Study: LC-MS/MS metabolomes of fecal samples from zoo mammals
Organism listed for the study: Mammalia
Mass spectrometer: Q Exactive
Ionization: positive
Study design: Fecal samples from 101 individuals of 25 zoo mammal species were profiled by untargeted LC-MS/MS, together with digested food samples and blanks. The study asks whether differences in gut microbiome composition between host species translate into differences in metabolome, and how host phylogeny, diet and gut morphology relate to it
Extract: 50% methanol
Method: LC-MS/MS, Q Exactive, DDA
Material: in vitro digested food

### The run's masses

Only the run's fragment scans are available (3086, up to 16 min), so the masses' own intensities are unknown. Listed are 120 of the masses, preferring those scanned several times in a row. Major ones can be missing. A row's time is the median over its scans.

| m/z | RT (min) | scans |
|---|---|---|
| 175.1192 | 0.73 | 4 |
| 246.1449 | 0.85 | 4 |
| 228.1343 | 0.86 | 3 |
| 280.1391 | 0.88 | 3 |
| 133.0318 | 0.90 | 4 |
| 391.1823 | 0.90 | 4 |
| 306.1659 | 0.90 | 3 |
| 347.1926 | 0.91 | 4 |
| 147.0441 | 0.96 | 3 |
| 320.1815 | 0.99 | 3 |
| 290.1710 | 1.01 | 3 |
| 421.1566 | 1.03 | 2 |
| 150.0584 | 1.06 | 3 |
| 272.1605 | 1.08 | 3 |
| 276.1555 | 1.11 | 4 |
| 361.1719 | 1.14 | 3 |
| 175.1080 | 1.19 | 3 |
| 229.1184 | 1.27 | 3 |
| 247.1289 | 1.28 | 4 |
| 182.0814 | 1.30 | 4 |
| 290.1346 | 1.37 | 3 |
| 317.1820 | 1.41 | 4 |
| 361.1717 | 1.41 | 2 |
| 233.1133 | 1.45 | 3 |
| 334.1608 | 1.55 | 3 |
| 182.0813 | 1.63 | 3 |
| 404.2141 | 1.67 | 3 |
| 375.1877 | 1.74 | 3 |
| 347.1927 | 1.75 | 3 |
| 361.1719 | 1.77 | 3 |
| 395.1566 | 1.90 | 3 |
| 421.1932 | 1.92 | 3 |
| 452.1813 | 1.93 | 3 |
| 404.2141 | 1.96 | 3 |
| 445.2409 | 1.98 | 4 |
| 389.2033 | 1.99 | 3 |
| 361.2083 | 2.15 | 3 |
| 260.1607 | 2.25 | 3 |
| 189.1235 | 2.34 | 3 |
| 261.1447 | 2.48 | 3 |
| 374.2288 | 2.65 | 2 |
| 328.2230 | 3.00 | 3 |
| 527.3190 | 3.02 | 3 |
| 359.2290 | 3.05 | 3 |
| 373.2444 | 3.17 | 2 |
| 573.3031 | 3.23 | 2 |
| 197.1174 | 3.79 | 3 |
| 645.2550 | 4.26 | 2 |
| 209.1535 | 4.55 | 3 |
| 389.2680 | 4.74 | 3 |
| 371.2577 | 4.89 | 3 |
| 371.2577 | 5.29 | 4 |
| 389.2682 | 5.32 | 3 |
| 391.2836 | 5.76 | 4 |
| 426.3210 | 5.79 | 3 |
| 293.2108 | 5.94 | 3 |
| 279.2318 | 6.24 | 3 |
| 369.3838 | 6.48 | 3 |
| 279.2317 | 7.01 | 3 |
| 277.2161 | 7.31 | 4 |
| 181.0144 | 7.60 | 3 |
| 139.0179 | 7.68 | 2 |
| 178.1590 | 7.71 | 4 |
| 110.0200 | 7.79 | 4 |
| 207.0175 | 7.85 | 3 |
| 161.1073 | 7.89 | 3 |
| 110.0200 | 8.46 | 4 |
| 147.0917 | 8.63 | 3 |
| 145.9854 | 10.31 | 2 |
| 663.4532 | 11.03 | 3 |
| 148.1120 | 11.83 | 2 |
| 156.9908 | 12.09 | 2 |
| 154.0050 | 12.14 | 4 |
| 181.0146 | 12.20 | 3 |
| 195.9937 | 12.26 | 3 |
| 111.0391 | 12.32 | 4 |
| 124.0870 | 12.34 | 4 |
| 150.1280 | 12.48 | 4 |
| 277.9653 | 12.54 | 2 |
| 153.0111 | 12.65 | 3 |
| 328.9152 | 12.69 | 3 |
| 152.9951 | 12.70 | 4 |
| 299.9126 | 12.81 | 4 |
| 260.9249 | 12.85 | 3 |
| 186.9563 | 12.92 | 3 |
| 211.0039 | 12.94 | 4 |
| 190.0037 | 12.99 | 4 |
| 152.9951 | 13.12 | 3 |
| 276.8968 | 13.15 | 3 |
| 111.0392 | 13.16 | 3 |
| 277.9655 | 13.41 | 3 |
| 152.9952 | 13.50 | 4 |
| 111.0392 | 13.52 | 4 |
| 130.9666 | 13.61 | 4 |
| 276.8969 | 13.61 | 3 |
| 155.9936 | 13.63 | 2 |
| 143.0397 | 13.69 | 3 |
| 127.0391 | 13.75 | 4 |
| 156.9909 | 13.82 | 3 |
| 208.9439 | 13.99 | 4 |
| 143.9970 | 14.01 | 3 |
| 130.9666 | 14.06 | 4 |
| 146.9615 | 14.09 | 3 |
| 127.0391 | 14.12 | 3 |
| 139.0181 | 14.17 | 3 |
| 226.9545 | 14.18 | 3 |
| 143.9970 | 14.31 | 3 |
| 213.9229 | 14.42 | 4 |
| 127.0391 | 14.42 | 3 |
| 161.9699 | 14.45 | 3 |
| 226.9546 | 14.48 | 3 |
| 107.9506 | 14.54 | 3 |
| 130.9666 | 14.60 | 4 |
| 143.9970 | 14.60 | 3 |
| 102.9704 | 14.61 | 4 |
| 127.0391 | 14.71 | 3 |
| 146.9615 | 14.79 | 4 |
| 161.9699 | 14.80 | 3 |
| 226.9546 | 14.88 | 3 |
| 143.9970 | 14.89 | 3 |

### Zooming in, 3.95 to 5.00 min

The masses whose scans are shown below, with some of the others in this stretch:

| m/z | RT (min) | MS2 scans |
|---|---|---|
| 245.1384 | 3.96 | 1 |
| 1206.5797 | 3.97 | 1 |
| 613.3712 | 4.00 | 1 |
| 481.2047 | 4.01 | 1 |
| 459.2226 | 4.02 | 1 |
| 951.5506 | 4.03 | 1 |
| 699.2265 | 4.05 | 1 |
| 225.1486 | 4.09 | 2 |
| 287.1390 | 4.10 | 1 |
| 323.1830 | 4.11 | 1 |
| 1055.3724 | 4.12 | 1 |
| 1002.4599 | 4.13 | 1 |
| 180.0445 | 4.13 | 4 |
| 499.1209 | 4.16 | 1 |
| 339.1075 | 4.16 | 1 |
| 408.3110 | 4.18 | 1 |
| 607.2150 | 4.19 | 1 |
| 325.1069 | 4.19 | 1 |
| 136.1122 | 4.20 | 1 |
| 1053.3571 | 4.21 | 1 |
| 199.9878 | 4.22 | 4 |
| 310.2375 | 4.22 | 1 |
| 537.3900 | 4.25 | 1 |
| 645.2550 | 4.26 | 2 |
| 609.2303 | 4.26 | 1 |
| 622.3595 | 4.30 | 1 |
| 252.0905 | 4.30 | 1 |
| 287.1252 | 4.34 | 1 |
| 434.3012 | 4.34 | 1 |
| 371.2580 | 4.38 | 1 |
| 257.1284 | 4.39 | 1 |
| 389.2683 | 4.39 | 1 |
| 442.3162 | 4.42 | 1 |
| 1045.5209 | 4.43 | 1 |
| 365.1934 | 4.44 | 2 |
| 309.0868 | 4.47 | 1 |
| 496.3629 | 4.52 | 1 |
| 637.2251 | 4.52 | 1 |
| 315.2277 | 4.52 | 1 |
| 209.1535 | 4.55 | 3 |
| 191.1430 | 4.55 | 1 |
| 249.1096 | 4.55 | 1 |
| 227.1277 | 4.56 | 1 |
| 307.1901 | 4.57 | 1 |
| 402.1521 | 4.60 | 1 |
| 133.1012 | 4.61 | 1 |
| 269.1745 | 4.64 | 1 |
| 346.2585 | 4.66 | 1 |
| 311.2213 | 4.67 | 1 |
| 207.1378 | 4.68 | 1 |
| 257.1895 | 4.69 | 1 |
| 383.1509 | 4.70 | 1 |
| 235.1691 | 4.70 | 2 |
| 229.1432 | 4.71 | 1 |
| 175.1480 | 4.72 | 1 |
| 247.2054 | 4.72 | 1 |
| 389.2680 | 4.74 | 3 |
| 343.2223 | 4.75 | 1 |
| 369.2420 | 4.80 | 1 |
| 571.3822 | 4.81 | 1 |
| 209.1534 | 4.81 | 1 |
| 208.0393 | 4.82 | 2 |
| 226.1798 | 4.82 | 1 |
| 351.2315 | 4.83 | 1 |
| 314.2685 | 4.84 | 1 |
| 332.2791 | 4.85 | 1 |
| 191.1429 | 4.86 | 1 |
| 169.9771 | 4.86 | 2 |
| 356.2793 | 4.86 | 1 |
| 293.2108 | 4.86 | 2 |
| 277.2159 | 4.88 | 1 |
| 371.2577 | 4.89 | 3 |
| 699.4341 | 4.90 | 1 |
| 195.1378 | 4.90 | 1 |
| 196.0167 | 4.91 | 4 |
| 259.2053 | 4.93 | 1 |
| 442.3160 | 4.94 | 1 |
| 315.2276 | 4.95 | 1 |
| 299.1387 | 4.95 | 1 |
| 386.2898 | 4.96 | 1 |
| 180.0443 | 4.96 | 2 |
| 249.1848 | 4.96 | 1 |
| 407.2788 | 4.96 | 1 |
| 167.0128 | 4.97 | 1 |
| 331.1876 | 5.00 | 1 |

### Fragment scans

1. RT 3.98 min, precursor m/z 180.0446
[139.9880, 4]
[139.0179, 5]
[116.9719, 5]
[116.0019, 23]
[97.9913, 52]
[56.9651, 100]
Likely calcium adduct ion: CaC6H10N3O+.

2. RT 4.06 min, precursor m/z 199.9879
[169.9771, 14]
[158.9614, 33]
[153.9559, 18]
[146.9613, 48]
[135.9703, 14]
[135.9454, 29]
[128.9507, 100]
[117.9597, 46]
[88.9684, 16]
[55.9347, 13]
Reads as inorganic or metal-containing ion.

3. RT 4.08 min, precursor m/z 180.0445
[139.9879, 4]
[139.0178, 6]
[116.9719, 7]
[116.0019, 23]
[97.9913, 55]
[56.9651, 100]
Likely calcium adduct ion: CaC6H10N3O+.

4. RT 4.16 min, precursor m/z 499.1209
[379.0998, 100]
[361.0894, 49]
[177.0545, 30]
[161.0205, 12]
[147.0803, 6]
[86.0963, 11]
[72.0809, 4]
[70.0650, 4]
By mass alone: 86.0963 C5H12N+.

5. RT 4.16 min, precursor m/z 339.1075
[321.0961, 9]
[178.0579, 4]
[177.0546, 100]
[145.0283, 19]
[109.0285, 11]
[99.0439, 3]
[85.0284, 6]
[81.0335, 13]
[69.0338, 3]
[M+H-H2O]+ of C16H20O9; a weak lead is HY-N2723, COc1cc(C=CC(=O)OCC2OC(O)C(O)C(O)C2O)ccc1O or something close to it. Likely class: Cinnamic acids and derivatives.
Structure candidates for C16H20O9 [M+H-H2O]+, most likely first: HY-N2723, COc1cc(C=CC(=O)OCC2OC(O)C(O)C(O)C2O)ccc1O 19%; Feruloyl Hexoside, COc1cc(C=CC(=O)OC2OC(CO)C(O)C(O)C2O)ccc1O 14%; not listed 67%
Peak assignments: 321.0961: C16H17O7+; 177.0546: C10H9O3+; 145.0283: C9H5O2+; 109.0285: C6H5O2+; 85.0284: C4H5O2+; 81.0335: C5H5O+

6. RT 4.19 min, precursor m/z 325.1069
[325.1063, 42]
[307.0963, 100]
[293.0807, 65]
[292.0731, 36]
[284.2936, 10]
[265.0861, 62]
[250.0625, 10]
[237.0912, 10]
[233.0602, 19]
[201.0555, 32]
The ion is C19H17O5+.
Peak assignments: 325.1063: C19H17O5+ (precursor); 307.0963: C19H15O4+; 293.0807: C18H13O4+; 292.0731: C18H12O4+•; 265.0861: C17H13O3+; 237.0912: C16H13O2+; 233.0602: C16H9O2+; 201.0555: C12H9O3+

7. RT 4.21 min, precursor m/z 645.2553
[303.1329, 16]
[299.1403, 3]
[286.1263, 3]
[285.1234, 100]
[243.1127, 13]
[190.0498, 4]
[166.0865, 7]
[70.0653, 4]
The ion is C34H37N4O9+.
Peak assignments: 303.1329: C16H19N2O4+; 285.1234: C16H17N2O3+; 243.1127: C14H15N2O2+; 166.0865: C9H12NO2+

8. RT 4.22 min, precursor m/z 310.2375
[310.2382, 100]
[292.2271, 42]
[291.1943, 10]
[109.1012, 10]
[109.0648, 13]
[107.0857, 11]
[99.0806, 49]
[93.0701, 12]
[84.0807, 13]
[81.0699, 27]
The ion is C18H32NO3+.
Peak assignments: 310.2382: C18H32NO3+ (precursor); 292.2271: C18H30NO2+; 109.1012: C8H13+; 109.0648: C7H9O+; 107.0857: C8H11+; 99.0806: C6H11O+; 93.0701: C7H9+; 81.0699: C6H9+

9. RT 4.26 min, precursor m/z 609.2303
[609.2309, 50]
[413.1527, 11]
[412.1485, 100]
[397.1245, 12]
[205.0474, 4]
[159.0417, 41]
[M+Na]+ of C31H38O11; a weak lead is COc1cc(CC2COC(c3cc(OC)c(OC(CO)C(O)c4ccc(O)c(OC)c4)c(OC)c3)C2CO)ccc1O or something close to it.
Structure candidates for C31H38O11 [M+Na]+, most likely first: COc1cc(CC2COC(c3cc(OC)c(OC(CO)C(O)c4ccc(O)c(OC)c4)c(OC)c3)C2CO)ccc1O 25%; COc1cc(C(O)C(CO)Oc2c(OC)cc(C3Oc4c(OC)cc(CCCO)cc4C3CO)cc2OC)ccc1O 24%; not listed 51%
Peak assignments: 609.2309: C31H38NaO11+ (precursor); 412.1485: C21H25NaO7+•; 397.1245: C20H22NaO7+; 205.0474: C9H10NaO4+; 159.0417: C8H8NaO2+

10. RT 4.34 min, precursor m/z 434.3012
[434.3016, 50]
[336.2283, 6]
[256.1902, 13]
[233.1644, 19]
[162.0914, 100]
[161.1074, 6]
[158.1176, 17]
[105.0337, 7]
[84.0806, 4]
C24H40N3O4+; most likely C24H39N3O4 as [M+H]+. No structure assigned.
Peak assignments: 434.3016: C24H40N3O4+ (precursor); 336.2283: C18H30N3O3+; 256.1902: C14H26NO3+; 233.1644: C14H21N2O+; 162.0914: C10H12NO+; 161.1074: C10H13N2+; 158.1176: C8H16NO2+; 105.0337: C7H5O+; 84.0806: C5H10N+

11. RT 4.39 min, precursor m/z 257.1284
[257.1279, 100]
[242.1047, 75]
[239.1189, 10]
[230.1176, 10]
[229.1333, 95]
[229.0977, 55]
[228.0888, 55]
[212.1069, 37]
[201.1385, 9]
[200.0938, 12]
The ion is C15H17N2O2+.
Peak assignments: 257.1279: C15H17N2O2+ (precursor); 242.1047: C14H14N2O2+•; 230.1176: C14H16NO2+; 229.1333: C14H17N2O+; 229.0977: C13H13N2O2+; 228.0888: C13H12N2O2+•; 212.1069: C14H14NO+; 201.1385: C13H17N2+; 200.0938: C12H12N2O+•

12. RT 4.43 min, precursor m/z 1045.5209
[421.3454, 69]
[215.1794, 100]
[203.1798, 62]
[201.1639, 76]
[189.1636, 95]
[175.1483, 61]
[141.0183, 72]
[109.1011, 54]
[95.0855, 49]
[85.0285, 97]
The ion is C51H81O22+. Likely class: Prenol lipids.
Peak assignments: 421.3454: C30H45O+; 215.1794: C16H23+; 203.1798: C15H23+; 201.1639: C15H21+; 189.1636: C14H21+; 175.1483: C13H19+; 141.0183: C6H5O4+; 109.1011: C8H13+; 95.0855: C7H11+; 85.0285: C4H5O2+

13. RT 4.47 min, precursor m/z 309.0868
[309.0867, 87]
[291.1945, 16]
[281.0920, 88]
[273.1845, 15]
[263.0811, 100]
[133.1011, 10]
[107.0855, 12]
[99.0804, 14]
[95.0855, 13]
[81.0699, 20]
C17H13N2O4+; most likely C17H12N2O4 as [M+H]+. No structure assigned.
Structure candidates for C17H12N2O4 [M+H]+, most likely first: Flazin, O=C(O)c1cc2c([nH]c3ccccc32)c(-c2ccc(CO)o2)n1 47%; O=C(O)c1ccc2c(=O)n3c(c(O)c2n1)-c1ccccc1CC3 7%; not listed 46%
Peak assignments: 309.0867: C17H13N2O4+ (precursor); 281.0920: C16H13N2O3+; 263.0811: C16H11N2O2+

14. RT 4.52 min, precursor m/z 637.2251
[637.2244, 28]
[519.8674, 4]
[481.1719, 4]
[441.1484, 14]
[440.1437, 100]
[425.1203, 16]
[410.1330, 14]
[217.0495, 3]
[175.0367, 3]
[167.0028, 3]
C32H38NaO12+; most likely C32H38O12 as [M+Na]+. No structure assigned. Likely class: Furanoid lignans.
Structure candidates for C32H38O12 [M+Na]+, most likely first: buddlenol C, COc1cc(C(O)C(CO)Oc2c(OC)cc(C3OCC4C(c5cc(OC)c(O)c(OC)c5)OCC34)cc2OC)ccc1O 43%; COc1cc(C(O)C(OC)Oc2c(OC)cc(C3OCC4C(c5cc(OC)c(O)c(OC)c5)OCC34)cc2OC)ccc1O 11%; COc1cc(C2OCC3C(c4cc(OC)c(OC(CO)C(O)c5cccc(O)c5OC)c(OC)c4)OCC23)cc(OC)c1O 7%; COc1ccc(C(O)C(CO)Oc2c(OC)cc(C3OCC4C(c5cc(OC)c(O)c(OC)c5)OCC34)cc2OC)cc1O 7%; COc1cc(C(O)C(CO)Oc2c(OC)cc(C3OC(c4cc(OC)c(O)c(OC)c4)C4COCC34)cc2OC)ccc1O 3%; not listed 29%
Peak assignments: 637.2244: C32H38NaO12+ (precursor); 481.1719: C23H29O11+; 440.1437: C22H25NaO8+•; 425.1203: C21H22NaO8+; 410.1330: C21H23NaO7+•

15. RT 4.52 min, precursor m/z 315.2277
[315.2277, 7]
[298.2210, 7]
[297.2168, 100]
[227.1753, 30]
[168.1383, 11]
C16H31N2O4+; most likely C16H30N2O4 as [M+H]+. No structure assigned.
Peak assignments: 315.2277: C16H31N2O4+ (precursor); 297.2168: C16H29N2O3+; 227.1753: C12H23N2O2+; 168.1383: C10H18NO+

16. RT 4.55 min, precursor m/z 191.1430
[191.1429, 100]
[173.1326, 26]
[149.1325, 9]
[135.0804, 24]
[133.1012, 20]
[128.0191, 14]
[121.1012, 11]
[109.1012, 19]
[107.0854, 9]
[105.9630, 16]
The ion is C13H19O+.
Peak assignments: 191.1429: C13H19O+ (precursor); 173.1326: C13H17+; 149.1325: C11H17+; 135.0804: C9H11O+; 133.1012: C10H13+; 121.1012: C9H13+; 109.1012: C8H13+; 107.0854: C8H11+

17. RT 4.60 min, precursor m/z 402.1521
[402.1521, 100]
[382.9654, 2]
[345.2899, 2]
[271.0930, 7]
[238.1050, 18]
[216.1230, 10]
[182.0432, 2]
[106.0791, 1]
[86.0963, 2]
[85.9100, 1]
By mass alone: 86.0963 C5H12N+.

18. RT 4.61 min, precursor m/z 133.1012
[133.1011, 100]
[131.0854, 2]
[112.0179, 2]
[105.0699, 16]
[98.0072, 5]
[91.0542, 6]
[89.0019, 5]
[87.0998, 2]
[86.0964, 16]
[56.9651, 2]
Precursor loses C2H4 to 105.0699, C3H6 to 91.0542. By mass alone: 131.0854 C10H11+, 105.0699 C8H9+, 91.0542 C7H7+. Possible markers: 91.0542 (benzyl or tropylium).

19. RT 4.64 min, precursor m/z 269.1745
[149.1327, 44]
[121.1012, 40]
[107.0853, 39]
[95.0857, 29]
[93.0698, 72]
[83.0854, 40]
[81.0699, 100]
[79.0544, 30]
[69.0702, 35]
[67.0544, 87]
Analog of MG 18:3; mass difference -84.0939, -C6H12. So [M+H]+ of C15H24O4. The formula is firmer than the structure.
Peak assignments: 149.1327: C11H17+; 121.1012: C9H13+; 107.0853: C8H11+; 95.0857: C7H11+; 93.0698: C7H9+; 83.0854: C6H11+; 81.0699: C6H9+; 79.0544: C6H7+; 69.0702: C5H9+; 67.0544: C5H7+

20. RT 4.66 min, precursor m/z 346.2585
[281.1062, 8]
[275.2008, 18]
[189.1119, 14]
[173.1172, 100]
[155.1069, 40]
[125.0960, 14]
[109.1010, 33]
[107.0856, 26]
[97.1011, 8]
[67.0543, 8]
C18H36NO5+; most likely C18H32O5 as [M+NH4]+. No structure assigned.
Peak assignments: 275.2008: C18H27O2+; 189.1119: C9H17O4+; 173.1172: C9H17O3+; 155.1069: C9H15O2+; 125.0960: C8H13O+; 109.1010: C8H13+; 107.0856: C8H11+; 97.1011: C7H13+; 67.0543: C5H7+

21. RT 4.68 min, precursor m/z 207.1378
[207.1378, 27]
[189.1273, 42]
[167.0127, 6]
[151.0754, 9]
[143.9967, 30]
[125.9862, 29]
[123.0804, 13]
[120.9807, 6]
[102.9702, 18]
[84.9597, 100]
The ion is C13H19O2+. This scan alone may not settle the call. Some main peaks are unassigned, so the spectrum may be mixed.

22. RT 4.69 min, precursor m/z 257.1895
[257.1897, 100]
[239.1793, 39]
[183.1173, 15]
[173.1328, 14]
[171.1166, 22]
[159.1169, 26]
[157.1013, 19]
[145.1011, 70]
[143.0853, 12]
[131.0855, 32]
The ion is C18H25O+.
Peak assignments: 257.1897: C18H25O+ (precursor); 239.1793: C18H23+; 183.1173: C14H15+; 173.1328: C13H17+; 171.1166: C13H15+; 159.1169: C12H15+; 157.1013: C12H13+; 145.1011: C11H13+; 143.0853: C11H11+; 131.0855: C10H11+

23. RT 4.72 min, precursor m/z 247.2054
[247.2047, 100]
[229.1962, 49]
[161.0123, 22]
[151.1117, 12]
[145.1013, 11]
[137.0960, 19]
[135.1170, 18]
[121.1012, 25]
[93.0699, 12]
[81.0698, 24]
By mass alone: 151.1117 C10H15O+, 145.1013 C11H13+, 137.0960 C9H13O+, 135.1170 C10H15+, 121.1012 C9H13+, 93.0699 C7H9+, 81.0698 C6H9+.

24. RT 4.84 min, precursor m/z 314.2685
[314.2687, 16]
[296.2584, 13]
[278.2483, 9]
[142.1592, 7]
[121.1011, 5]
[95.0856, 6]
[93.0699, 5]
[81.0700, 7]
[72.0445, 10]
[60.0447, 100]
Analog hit: 3-hydroxyhexadecanoyl glycine | CCCCCCCCCCCCCC(O)CC(=O)NCC(=O)O | [M+H]+ | delta -15.9949 | -O. That gives C18H35NO3 ([M+H]+). The link is tentative.
Peak assignments: 314.2687: C18H36NO3+ (precursor); 296.2584: C18H34NO2+; 121.1011: C9H13+; 95.0856: C7H11+; 93.0699: C7H9+; 81.0700: C6H9+; 60.0447: C2H6NO+

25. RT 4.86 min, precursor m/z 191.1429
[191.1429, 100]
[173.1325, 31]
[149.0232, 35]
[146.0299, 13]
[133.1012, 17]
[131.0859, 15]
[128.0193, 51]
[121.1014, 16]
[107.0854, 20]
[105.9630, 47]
C13H19O+; most likely C13H18O as [M+H]+. No structure assigned.

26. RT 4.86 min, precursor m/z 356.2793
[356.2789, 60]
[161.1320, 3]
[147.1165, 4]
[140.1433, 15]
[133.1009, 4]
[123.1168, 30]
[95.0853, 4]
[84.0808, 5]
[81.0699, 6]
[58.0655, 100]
The ion is C20H38NO4+. Likely class: Fatty Acyls.
Peak assignments: 356.2789: C20H38NO4+ (precursor); 147.1165: C11H15+; 140.1433: C9H18N+; 123.1168: C9H15+; 84.0808: C5H10N+; 81.0699: C6H9+; 58.0655: C3H8N+

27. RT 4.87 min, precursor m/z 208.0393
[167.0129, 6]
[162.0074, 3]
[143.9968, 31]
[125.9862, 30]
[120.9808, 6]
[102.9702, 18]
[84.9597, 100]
Likely calcium adduct ion: CaC7H10N3O2+.

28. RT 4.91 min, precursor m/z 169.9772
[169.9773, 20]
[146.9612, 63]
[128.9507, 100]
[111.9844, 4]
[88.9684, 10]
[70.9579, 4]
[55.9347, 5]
Reads as inorganic or metal-containing ion.

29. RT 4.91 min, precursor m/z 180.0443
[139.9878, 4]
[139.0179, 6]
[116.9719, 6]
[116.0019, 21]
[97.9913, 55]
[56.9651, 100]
Likely calcium adduct ion: CaC6H10N3O+.

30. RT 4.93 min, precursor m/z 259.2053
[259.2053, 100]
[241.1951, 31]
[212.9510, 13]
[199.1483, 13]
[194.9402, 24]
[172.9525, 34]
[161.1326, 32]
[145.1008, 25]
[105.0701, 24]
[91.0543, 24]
The ion is C18H27O+.
Peak assignments: 259.2053: C18H27O+ (precursor); 241.1951: C18H25+; 199.1483: C15H19+; 161.1326: C12H17+; 145.1008: C11H13+; 105.0701: C8H9+; 91.0543: C7H7+

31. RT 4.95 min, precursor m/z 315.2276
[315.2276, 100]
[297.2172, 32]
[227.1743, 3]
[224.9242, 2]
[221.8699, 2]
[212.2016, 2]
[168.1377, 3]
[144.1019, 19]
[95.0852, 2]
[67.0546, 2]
The ion is C16H31N2O4+.
Peak assignments: 315.2276: C16H31N2O4+ (precursor); 297.2172: C16H29N2O3+; 212.2016: C13H26NO+; 168.1377: C10H18NO+; 144.1019: C7H14NO2+; 95.0852: C7H11+; 67.0546: C5H7+

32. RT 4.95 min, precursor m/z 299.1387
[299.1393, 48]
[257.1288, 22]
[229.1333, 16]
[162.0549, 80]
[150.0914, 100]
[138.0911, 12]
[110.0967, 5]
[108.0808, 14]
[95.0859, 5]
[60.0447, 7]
The ion is C17H19N2O3+. Another ion of the same compound would help confirm this.
Peak assignments: 299.1393: C17H19N2O3+ (precursor); 257.1288: C15H17N2O2+; 229.1333: C14H17N2O+; 162.0549: C9H8NO2+; 150.0914: C9H12NO+; 138.0911: C8H12NO+; 110.0967: C7H12N+; 108.0808: C7H10N+; 95.0859: C7H11+; 60.0447: C2H6NO+

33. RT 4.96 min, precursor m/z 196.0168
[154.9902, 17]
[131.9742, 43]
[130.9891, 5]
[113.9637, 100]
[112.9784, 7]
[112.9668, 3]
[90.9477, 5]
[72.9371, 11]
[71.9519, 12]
Reads as inorganic or metal-containing ion.

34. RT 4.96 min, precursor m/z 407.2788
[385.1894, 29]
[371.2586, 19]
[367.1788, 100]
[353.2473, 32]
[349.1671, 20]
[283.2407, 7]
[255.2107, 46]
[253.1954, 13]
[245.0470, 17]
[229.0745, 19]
Ion formula probably C24H39O5+. Some main peaks are unassigned, so the spectrum may be mixed.

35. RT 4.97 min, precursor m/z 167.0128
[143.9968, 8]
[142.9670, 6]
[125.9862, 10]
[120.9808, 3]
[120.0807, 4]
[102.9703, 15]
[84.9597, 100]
Reads as inorganic or metal-containing ion.

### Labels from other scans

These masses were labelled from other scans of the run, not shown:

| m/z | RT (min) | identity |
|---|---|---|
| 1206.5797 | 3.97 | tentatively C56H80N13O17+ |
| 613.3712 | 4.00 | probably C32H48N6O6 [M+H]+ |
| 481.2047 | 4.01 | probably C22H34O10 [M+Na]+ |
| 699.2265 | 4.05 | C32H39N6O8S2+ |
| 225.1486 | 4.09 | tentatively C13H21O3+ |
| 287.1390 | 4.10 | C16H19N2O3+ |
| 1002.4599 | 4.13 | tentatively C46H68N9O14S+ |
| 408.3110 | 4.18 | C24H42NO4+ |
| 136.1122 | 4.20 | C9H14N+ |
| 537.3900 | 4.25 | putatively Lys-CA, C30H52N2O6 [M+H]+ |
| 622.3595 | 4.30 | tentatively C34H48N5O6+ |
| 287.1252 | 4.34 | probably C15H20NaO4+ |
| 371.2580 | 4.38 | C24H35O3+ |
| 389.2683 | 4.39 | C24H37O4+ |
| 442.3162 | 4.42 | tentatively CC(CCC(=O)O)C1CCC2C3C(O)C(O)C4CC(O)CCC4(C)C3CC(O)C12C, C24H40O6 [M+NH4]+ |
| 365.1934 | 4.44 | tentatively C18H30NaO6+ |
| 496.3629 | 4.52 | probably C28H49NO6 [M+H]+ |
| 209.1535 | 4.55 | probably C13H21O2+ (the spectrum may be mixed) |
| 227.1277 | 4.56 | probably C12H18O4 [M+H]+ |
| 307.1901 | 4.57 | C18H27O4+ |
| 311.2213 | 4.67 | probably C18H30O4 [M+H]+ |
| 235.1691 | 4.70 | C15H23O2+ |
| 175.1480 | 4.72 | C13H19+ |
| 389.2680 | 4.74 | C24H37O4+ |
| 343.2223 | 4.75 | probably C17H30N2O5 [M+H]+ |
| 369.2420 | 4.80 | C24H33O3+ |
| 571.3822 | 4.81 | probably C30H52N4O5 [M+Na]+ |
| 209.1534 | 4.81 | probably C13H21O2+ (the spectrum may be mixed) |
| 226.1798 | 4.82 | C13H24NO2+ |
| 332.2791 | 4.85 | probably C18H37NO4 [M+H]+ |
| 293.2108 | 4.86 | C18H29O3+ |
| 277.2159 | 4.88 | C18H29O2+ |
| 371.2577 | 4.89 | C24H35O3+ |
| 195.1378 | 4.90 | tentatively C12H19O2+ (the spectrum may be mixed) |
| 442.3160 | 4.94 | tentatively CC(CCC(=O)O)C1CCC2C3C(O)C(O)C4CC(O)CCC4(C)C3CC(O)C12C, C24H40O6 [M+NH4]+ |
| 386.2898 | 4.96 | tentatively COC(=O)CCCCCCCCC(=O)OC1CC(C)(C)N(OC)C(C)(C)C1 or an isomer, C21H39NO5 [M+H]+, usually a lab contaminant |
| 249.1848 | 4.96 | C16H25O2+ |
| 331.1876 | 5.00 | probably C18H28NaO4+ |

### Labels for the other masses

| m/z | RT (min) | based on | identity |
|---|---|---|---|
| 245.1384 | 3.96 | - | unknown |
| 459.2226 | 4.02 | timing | probably [M+H]+ of the molecule that gives 481.2047 (C22H34O10) |
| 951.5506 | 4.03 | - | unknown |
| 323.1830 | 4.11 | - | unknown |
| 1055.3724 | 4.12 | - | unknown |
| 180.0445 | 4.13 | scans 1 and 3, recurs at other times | probably a calcium adduct ion (perhaps background, or a peak's tail) |
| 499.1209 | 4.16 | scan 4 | unknown |
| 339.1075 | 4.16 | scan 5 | tentatively HY-N2723 or an isomer, C16H20O9 [M+H-H2O]+ |
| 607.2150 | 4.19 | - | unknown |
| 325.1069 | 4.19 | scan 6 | C19H17O5+ |
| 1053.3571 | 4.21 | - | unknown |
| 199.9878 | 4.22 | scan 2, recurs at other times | probably an inorganic or metal-containing ion (perhaps background, or a peak's tail) |
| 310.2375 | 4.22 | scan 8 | C18H32NO3+ |
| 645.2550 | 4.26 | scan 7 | C34H37N4O9+ |
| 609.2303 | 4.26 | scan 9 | tentatively COc1cc(CC2COC(c3cc(OC)c(OC(CO)C(O)c4ccc(O)c(OC)c4)c(OC)c3)C2CO)ccc1O or an isomer, C31H38O11 [M+Na]+ |
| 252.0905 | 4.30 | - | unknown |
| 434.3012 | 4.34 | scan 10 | probably C24H39N3O4 [M+H]+ |
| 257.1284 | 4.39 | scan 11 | C15H17N2O2+ |
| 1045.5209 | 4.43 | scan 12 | C51H81O22+ |
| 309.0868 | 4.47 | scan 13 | probably C17H12N2O4 [M+H]+ |
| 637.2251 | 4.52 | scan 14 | probably C32H38O12 [M+Na]+ |
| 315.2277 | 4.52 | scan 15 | probably C16H30N2O4 [M+H]+ |
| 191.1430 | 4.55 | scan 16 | C13H19O+ |
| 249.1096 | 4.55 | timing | probably [M+Na]+ of the molecule that gives 227.1277 (C12H18O4) |
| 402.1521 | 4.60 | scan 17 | unknown |
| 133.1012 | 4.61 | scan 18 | unknown |
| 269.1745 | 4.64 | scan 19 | probably C15H24O4 [M+H]+ |
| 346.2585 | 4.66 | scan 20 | probably C18H32O5 [M+NH4]+ |
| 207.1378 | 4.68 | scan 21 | probably C13H19O2+ (the spectrum may be mixed) |
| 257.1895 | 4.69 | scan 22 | C18H25O+ |
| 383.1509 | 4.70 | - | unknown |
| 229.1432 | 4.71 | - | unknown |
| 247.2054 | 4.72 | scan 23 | unknown |
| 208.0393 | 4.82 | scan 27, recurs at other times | probably a calcium adduct ion (perhaps background, or a peak's tail) |
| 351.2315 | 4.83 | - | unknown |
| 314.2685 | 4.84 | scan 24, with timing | probably [M+H-H2O]+ of the molecule that gives 332.2791 (C18H37NO4) |
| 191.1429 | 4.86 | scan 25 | probably C13H18O [M+H]+ |
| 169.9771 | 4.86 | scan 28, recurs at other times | probably an inorganic or metal-containing ion (perhaps background, or a peak's tail) |
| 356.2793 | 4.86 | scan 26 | C20H38NO4+ |
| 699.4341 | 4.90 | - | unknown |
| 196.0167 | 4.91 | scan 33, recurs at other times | probably an inorganic or metal-containing ion (perhaps background, or a peak's tail) |
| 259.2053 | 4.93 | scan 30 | C18H27O+ |
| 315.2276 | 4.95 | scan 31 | C16H31N2O4+ |
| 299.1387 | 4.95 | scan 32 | probably C17H19N2O3+ |
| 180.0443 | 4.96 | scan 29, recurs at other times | probably a calcium adduct ion (perhaps background, or a peak's tail) |
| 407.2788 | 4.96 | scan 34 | tentatively C24H39O5+ (the spectrum may be mixed) |
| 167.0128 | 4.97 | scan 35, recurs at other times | probably an inorganic or metal-containing ion (perhaps background, or a peak's tail) |

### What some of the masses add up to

- At 4.01 min, 2 masses probably come from one molecule, C22H34O10: 481.2047 [M+Na]+ and 459.2226 [M+H]+.
- At 4.56 min, 2 masses probably come from one molecule, C12H18O4: 227.1277 [M+H]+ and 249.1096 [M+Na]+.
- At 4.85 min, 2 masses probably come from one molecule, C18H37NO4: 332.2791 [M+H]+ and 314.2685 [M+H-H2O]+.